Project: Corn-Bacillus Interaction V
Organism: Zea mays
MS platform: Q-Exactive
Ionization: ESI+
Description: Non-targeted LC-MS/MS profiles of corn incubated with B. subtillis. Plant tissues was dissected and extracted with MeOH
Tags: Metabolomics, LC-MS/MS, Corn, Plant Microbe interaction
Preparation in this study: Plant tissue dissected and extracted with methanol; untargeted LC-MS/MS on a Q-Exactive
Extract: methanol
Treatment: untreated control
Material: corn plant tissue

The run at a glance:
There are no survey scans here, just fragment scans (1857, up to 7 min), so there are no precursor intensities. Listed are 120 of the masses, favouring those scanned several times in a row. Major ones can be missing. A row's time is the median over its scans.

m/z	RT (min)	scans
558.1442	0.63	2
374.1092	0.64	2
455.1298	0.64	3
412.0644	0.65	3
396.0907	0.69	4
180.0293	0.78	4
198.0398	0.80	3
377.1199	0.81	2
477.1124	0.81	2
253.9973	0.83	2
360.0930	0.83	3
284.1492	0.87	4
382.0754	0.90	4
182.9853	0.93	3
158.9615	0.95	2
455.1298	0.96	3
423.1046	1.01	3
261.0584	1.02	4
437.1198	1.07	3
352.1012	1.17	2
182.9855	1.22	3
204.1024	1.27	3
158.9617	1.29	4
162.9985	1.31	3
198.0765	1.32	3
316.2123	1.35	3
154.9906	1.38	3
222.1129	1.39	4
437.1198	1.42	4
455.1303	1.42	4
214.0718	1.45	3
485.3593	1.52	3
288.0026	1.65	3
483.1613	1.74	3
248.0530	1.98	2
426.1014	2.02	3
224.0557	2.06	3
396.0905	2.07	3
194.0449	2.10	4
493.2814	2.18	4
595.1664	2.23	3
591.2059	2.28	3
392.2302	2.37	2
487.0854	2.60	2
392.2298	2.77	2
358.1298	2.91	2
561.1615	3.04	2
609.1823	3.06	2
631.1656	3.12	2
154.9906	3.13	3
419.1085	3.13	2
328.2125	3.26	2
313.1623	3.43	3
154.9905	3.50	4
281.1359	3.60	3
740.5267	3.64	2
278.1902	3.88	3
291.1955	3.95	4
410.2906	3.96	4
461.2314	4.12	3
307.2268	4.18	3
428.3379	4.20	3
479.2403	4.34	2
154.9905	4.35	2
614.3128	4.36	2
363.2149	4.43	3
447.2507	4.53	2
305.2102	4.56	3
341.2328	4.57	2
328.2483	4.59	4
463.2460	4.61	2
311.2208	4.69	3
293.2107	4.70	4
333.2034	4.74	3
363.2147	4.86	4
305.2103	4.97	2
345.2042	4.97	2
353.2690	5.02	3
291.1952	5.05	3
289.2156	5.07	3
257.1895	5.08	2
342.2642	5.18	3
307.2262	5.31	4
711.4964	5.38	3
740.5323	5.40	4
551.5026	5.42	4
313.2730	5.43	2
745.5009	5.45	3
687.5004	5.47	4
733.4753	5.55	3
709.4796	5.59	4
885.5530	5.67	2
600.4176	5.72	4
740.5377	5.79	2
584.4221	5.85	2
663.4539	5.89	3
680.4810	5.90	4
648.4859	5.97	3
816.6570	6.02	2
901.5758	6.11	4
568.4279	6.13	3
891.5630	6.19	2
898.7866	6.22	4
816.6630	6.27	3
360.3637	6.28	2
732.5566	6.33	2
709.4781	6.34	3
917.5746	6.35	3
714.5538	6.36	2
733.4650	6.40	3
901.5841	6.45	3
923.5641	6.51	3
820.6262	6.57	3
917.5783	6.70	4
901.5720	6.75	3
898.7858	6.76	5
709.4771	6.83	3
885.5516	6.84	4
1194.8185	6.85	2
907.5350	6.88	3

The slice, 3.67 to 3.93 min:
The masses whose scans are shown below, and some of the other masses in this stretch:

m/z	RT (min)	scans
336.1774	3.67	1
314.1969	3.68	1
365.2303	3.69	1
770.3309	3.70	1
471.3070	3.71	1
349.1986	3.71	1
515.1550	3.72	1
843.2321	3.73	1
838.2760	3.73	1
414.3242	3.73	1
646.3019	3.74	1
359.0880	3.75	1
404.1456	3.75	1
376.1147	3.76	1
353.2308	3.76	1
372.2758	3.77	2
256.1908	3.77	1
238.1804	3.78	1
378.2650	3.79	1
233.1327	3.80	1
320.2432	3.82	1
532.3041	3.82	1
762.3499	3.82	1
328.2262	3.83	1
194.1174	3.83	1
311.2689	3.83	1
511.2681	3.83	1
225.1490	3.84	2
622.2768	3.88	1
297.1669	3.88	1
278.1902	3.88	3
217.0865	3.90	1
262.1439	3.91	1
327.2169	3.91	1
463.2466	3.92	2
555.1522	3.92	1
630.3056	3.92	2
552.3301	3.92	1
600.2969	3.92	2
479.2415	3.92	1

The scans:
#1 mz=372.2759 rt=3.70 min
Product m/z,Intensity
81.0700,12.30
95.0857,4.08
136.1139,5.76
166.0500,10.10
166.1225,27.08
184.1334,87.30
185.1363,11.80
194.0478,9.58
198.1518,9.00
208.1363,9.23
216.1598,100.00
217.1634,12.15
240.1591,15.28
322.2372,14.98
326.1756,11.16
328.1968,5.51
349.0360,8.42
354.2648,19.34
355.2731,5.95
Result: Tentative composition C20H38NO5+. This scan alone may not settle the call. Confidence 0.68.
Fragment ions: m/z 81.0700 C6H9+ | m/z 95.0857 C7H11+ | m/z 166.0500 C8H8NO3+ | m/z 166.1225 C10H16NO+ | m/z 184.1334 C10H18NO2+ | m/z 216.1598 C11H22NO3+ | m/z 240.1591 C13H22NO3+ | m/z 322.2372 C19H32NO3+ | m/z 354.2648 C20H36NO4+ loss of H2O

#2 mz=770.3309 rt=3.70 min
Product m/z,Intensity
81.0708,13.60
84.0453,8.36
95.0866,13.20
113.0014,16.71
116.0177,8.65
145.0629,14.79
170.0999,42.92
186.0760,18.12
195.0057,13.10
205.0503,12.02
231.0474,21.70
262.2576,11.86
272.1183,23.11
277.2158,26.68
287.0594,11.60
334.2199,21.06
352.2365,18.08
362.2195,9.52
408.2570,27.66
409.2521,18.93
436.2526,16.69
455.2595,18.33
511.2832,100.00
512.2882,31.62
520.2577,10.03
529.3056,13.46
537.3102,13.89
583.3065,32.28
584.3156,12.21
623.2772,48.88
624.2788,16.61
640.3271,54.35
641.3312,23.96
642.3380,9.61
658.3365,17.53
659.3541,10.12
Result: Small ions: 95.0866 C7H11+, 84.0453 C4H6NO+, 81.0708 C6H9+.

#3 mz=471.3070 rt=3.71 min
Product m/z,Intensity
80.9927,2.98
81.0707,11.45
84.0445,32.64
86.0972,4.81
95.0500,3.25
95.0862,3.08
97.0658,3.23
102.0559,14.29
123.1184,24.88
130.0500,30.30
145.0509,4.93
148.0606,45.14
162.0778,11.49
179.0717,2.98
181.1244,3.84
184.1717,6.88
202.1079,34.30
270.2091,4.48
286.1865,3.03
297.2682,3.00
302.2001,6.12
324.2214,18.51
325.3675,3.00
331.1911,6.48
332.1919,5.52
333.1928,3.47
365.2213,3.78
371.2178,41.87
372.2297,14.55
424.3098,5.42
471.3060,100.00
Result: Tentative composition C24H43N2O7+. This scan alone may not settle the call. Confidence 0.74.
Fragment ions: m/z 81.0707 C6H9+ | m/z 84.0445 C4H6NO+ | m/z 86.0972 C5H12N+ | m/z 95.0500 C6H7O+ | m/z 95.0862 C7H11+ | m/z 97.0658 C6H9O+ | m/z 102.0559 C4H8NO2+ | m/z 130.0500 C5H8NO3+ | m/z 148.0606 C5H10NO4+ | m/z 202.1079 C9H16NO4+ | m/z 324.2214 C21H28N2O+• | m/z 333.1928 C16H29O7+ | m/z 371.2178 C18H31N2O6+ | m/z 372.2297 C23H32O4+• | m/z 471.3060 precursor

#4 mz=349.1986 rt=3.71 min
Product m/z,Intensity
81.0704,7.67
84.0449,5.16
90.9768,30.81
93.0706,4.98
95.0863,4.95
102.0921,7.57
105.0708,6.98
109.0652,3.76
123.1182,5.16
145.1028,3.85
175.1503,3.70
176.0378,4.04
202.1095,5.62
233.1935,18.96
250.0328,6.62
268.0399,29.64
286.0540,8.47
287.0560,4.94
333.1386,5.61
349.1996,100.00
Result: Tentative composition C20H29O5+. This scan alone may not settle the call.

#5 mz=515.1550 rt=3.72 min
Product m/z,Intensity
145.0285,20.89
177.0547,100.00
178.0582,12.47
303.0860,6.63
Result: C26H27O11+; most likely C26H26O11 as [M+H]+. No structure assigned. Confidence 0.71. Likely class: Cinnamic acids and derivatives.
Fragment ions: m/z 145.0285 C9H5O2+ | m/z 177.0547 C10H9O3+ | m/z 303.0860 C16H15O6+
Chance of each structure for C26H28O12 [M+H-H2O]+: 0.09 COc1cc(C=CC(=O)OC2C(O)C(O)C(O)C(OC(=O)C=Cc3ccc(O)c(OC)c3)C2O)ccc1O | 0.06 COc1cc(C=CC(=O)OC2C(O)C(O)C(OC(=O)C=Cc3ccc(O)c(OC)c3)C(O)C2O)ccc1O | 0.85 other

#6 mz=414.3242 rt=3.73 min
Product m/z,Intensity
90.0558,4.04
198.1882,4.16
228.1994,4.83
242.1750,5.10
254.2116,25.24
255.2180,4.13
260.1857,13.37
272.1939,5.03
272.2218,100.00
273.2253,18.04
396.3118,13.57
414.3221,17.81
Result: Tentative composition C23H44NO5+. This scan alone may not settle the call. Confidence 0.59.
Fragment ions: m/z 90.0558 C3H8NO2+ | m/z 242.1750 C13H24NO3+ | m/z 254.2116 C15H28NO2+ | m/z 260.1857 C13H26NO4+ | m/z 272.2218 C15H30NO3+ | m/z 396.3118 C23H42NO4+ loss of H2O | m/z 414.3221 precursor

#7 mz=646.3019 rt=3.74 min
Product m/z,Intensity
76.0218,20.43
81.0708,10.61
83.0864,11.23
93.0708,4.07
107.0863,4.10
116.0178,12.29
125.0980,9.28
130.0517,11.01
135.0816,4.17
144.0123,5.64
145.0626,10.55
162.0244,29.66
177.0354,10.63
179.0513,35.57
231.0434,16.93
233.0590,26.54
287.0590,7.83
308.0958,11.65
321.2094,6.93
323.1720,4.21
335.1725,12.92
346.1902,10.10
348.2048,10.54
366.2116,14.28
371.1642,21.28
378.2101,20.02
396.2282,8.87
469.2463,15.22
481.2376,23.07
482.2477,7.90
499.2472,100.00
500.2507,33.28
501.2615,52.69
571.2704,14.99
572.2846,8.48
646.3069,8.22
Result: Mass differences fit C2H5NO2 to 571.2704. Small ions: 83.0864 C6H11+, 81.0708 C6H9+.

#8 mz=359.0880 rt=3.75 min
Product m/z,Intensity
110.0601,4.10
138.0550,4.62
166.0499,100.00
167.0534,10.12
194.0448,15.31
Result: Formula candidates: C12H20N2NaO7S+ 0.25.

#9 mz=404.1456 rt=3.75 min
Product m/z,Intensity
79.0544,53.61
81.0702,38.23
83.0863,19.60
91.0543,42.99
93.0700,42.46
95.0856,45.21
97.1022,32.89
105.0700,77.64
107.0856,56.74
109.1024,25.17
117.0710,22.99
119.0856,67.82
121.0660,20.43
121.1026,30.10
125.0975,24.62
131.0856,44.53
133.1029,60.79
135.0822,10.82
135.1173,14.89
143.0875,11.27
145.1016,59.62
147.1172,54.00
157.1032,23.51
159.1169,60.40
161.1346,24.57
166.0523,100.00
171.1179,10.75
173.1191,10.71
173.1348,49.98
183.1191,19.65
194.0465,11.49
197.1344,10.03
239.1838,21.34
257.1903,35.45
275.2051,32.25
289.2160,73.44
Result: Small ions: 171.1179 C13H15+, 159.1169 C12H15+, 147.1172 C11H15+, 145.1016 C11H13+, 135.1173 C10H15+, 131.0856 C10H11+, 119.0856 C9H11+, 117.0710 C9H9+, 107.0856 C8H11+, 105.0700 C8H9+, 97.1022 C7H13+, 95.0856 C7H11+, 93.0700 C7H9+, 91.0543 C7H7+, 83.0863 C6H11+, 81.0702 C6H9+, 79.0544 C6H7+. Possible markers: 91.0543 (benzyl or tropylium).

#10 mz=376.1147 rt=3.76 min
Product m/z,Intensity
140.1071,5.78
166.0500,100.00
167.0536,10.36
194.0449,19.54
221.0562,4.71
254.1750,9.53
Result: Formula candidates: C17H18N3O7+ 0.67. Top candidate: [M+H]+ of C17H17N3O7. Assuming C17H18N3O7+: assigned product ions: 221.0562 C10H9N2O4+, 194.0449 C9H8NO4+, 166.0500 C8H8NO3+.

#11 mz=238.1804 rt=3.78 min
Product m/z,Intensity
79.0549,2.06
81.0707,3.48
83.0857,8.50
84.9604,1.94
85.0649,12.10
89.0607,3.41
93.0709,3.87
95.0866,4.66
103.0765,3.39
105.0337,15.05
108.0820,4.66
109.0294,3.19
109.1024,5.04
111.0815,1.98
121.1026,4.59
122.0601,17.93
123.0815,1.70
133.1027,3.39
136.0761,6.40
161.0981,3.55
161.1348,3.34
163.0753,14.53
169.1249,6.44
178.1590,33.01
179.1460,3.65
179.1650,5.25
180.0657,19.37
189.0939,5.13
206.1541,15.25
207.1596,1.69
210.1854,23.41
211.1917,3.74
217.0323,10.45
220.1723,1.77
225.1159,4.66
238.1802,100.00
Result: C14H24NO2+; most likely C14H23NO2 as [M+H]+. No structure assigned. Confidence 0.78.
Fragment ions: m/z 79.0549 C6H7+ | m/z 81.0707 C6H9+ | m/z 83.0857 C6H11+ | m/z 85.0649 C5H9O+ | m/z 95.0866 C7H11+ | m/z 105.0337 C7H5O+ | m/z 109.0294 C6H5O2+ | m/z 122.0601 C7H8NO+ | m/z 123.0815 C8H11O+ | m/z 136.0761 C8H10NO+ | m/z 178.1590 C12H20N+ loss of C2H4O2 | m/z 206.1541 C13H20NO+ loss of CH4O | m/z 210.1854 C13H24NO+ loss of CO | m/z 238.1802 precursor

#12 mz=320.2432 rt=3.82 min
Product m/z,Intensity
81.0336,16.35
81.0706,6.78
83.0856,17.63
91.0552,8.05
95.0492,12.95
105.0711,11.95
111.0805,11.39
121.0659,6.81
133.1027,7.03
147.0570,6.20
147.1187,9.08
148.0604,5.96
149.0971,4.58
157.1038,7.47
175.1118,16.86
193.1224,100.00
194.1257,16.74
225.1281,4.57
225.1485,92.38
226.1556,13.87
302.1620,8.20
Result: Formula candidates: C16H34NO5+ 0.72. Top candidate: [M+H]+ of C16H33NO5. Assuming C16H34NO5+: fragment formulas: 225.1485 C13H21O3+, 175.1118 C12H15O+, 149.0971 C10H13O+, 148.0604 C5H10NO4+, 111.0805 C7H11O+, 95.0492 C6H7O+, 91.0552 C7H7+, 83.0856 C6H11+, 81.0706 C6H9+, 81.0336 C5H5O+.

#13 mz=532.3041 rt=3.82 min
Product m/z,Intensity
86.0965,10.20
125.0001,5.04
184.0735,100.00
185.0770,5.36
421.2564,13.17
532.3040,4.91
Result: A weak lead: PC 18:3, C26H46NO8P, [M+H]+. Confidence 0.54.
Fragment ions: m/z 86.0965 C5H12N+ | m/z 125.0001 C2H6O4P+ | m/z 184.0735 C5H15NO4P+ | m/z 532.3040 precursor

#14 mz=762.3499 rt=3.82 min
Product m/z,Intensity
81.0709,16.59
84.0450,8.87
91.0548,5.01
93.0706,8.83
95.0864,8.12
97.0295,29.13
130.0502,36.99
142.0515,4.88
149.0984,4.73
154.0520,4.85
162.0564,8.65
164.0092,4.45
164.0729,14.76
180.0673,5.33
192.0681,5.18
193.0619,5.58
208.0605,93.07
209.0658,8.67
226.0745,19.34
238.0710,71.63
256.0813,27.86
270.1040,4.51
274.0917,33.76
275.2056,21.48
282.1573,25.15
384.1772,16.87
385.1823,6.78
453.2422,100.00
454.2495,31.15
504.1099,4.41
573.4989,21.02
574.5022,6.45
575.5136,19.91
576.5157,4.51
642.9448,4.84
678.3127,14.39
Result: Small ions: 130.0502 C5H8NO3+, 95.0864 C7H11+, 93.0706 C7H9+, 91.0548 C7H7+, 84.0450 C4H6NO+, 81.0709 C6H9+.

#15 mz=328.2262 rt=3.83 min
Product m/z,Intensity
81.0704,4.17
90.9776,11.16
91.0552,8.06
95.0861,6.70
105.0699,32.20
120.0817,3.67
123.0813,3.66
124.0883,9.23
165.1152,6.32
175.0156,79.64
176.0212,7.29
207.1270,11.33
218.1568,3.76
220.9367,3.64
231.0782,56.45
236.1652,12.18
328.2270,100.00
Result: Tentative composition C19H31NNaO2+. This ion alone may not settle the call.

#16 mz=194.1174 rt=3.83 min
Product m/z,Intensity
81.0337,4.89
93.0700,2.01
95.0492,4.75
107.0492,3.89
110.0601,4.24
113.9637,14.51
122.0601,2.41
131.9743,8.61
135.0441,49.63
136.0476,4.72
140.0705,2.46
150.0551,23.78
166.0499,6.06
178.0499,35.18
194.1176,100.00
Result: C11H16NO2+; most likely C11H15NO2 as [M+H]+. No structure assigned. Confidence 0.73.
Fragment ions: m/z 81.0337 C5H5O+ | m/z 93.0700 C7H9+ | m/z 95.0492 C6H7O+ loss of C5H9NO | m/z 107.0492 C7H7O+ loss of C4H9NO | m/z 110.0601 C6H8NO+ loss of C5H8O | m/z 122.0601 C7H8NO+ loss of C4H8O | m/z 135.0441 C8H7O2+ loss of C3H9N | m/z 140.0705 C7H10NO2+ loss of C4H6 | m/z 150.0551 C8H8NO2+ loss of C3H8 | m/z 194.1176 precursor

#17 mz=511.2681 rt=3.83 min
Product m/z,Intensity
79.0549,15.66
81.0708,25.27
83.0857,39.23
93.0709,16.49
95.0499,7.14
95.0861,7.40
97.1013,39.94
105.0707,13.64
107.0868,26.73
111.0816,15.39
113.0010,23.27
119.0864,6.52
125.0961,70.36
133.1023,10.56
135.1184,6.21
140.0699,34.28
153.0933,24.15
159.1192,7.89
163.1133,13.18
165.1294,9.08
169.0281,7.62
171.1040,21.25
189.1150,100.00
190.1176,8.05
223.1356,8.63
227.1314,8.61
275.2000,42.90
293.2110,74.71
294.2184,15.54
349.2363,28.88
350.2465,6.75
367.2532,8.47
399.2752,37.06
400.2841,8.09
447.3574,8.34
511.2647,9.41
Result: Small ions: 119.0864 C9H11+, 105.0707 C8H9+, 97.1013 C7H13+, 95.0861 C7H11+, 95.0499 C6H7O+, 93.0709 C7H9+, 83.0857 C6H11+, 81.0708 C6H9+, 79.0549 C6H7+.

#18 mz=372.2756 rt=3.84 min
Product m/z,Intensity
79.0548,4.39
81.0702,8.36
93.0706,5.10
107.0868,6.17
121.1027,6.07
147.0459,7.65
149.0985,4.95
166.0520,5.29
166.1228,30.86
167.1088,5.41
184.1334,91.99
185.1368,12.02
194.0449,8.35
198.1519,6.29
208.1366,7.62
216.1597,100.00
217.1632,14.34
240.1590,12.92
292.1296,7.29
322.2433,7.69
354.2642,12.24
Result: Tentative composition C20H38NO5+. This scan alone may not settle the call. Confidence 0.69.
Fragment ions: m/z 79.0548 C6H7+ | m/z 81.0702 C6H9+ | m/z 93.0706 C7H9+ | m/z 166.1228 C10H16NO+ | m/z 184.1334 C10H18NO2+ | m/z 216.1597 C11H22NO3+ | m/z 240.1590 C13H22NO3+ | m/z 354.2642 C20H36NO4+ loss of H2O

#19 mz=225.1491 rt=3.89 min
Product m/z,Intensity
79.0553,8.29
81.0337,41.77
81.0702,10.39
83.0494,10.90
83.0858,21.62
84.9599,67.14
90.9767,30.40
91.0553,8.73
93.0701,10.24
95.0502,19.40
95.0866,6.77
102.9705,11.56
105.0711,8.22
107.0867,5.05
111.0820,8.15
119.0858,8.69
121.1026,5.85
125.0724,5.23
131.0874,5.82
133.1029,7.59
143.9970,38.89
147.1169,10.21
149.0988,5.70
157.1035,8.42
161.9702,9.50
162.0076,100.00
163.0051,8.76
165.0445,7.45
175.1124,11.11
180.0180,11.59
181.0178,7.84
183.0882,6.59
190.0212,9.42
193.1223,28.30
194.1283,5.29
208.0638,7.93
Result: C13H21O3+; most likely C13H20O3 as [M+H]+. No structure assigned. Much of the strong signal is not assigned to this ion.

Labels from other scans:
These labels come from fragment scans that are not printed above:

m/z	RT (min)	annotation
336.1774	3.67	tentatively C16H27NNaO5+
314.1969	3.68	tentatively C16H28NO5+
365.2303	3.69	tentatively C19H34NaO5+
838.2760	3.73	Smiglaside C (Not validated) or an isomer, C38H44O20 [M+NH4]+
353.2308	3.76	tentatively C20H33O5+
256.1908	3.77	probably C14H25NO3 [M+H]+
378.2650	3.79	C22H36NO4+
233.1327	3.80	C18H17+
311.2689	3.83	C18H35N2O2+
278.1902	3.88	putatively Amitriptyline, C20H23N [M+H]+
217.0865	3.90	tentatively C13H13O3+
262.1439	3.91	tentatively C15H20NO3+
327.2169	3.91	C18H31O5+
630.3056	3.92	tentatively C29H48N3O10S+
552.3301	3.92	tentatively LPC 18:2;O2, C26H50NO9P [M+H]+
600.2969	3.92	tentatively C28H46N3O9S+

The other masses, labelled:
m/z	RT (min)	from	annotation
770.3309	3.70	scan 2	unknown
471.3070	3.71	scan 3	tentatively C24H43N2O7+
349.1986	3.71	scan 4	tentatively C20H29O5+
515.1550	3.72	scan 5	probably C26H26O11 [M+H]+
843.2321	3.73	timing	probably [M+Na]+ of the molecule that gives 838.2760 (Smiglaside C (Not validated) or an isomer)
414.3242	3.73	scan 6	tentatively C23H44NO5+
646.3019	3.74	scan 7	unknown
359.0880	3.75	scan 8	unknown
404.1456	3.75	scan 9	unknown
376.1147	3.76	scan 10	unknown
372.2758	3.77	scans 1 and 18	tentatively C20H38NO5+
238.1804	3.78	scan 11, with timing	probably [M+H-H2O]+ of the molecule that gives 256.1908 (C14H25NO3)
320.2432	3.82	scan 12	unknown
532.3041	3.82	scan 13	tentatively PC 18:3, C26H46NO8P [M+H]+
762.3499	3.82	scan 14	unknown
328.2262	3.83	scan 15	tentatively C19H31NNaO2+
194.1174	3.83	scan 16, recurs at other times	probably C11H15NO2 [M+H]+ (perhaps background, or a peak's tail)
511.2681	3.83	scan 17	unknown
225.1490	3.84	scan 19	probably C13H20O3 [M+H]+ (the spectrum may be mixed)
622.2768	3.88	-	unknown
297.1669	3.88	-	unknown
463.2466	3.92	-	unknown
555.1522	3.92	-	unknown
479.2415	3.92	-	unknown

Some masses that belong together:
- At 3.73 min, 2 masses probably come from one molecule, Smiglaside C (Not validated) or an isomer (C38H44O20): 838.2760 [M+NH4]+ and 843.2321 [M+Na]+.
- At 3.77 min, 2 masses probably come from one molecule, C14H25NO3: 256.1908 [M+H]+ and 238.1804 [M+H-H2O]+.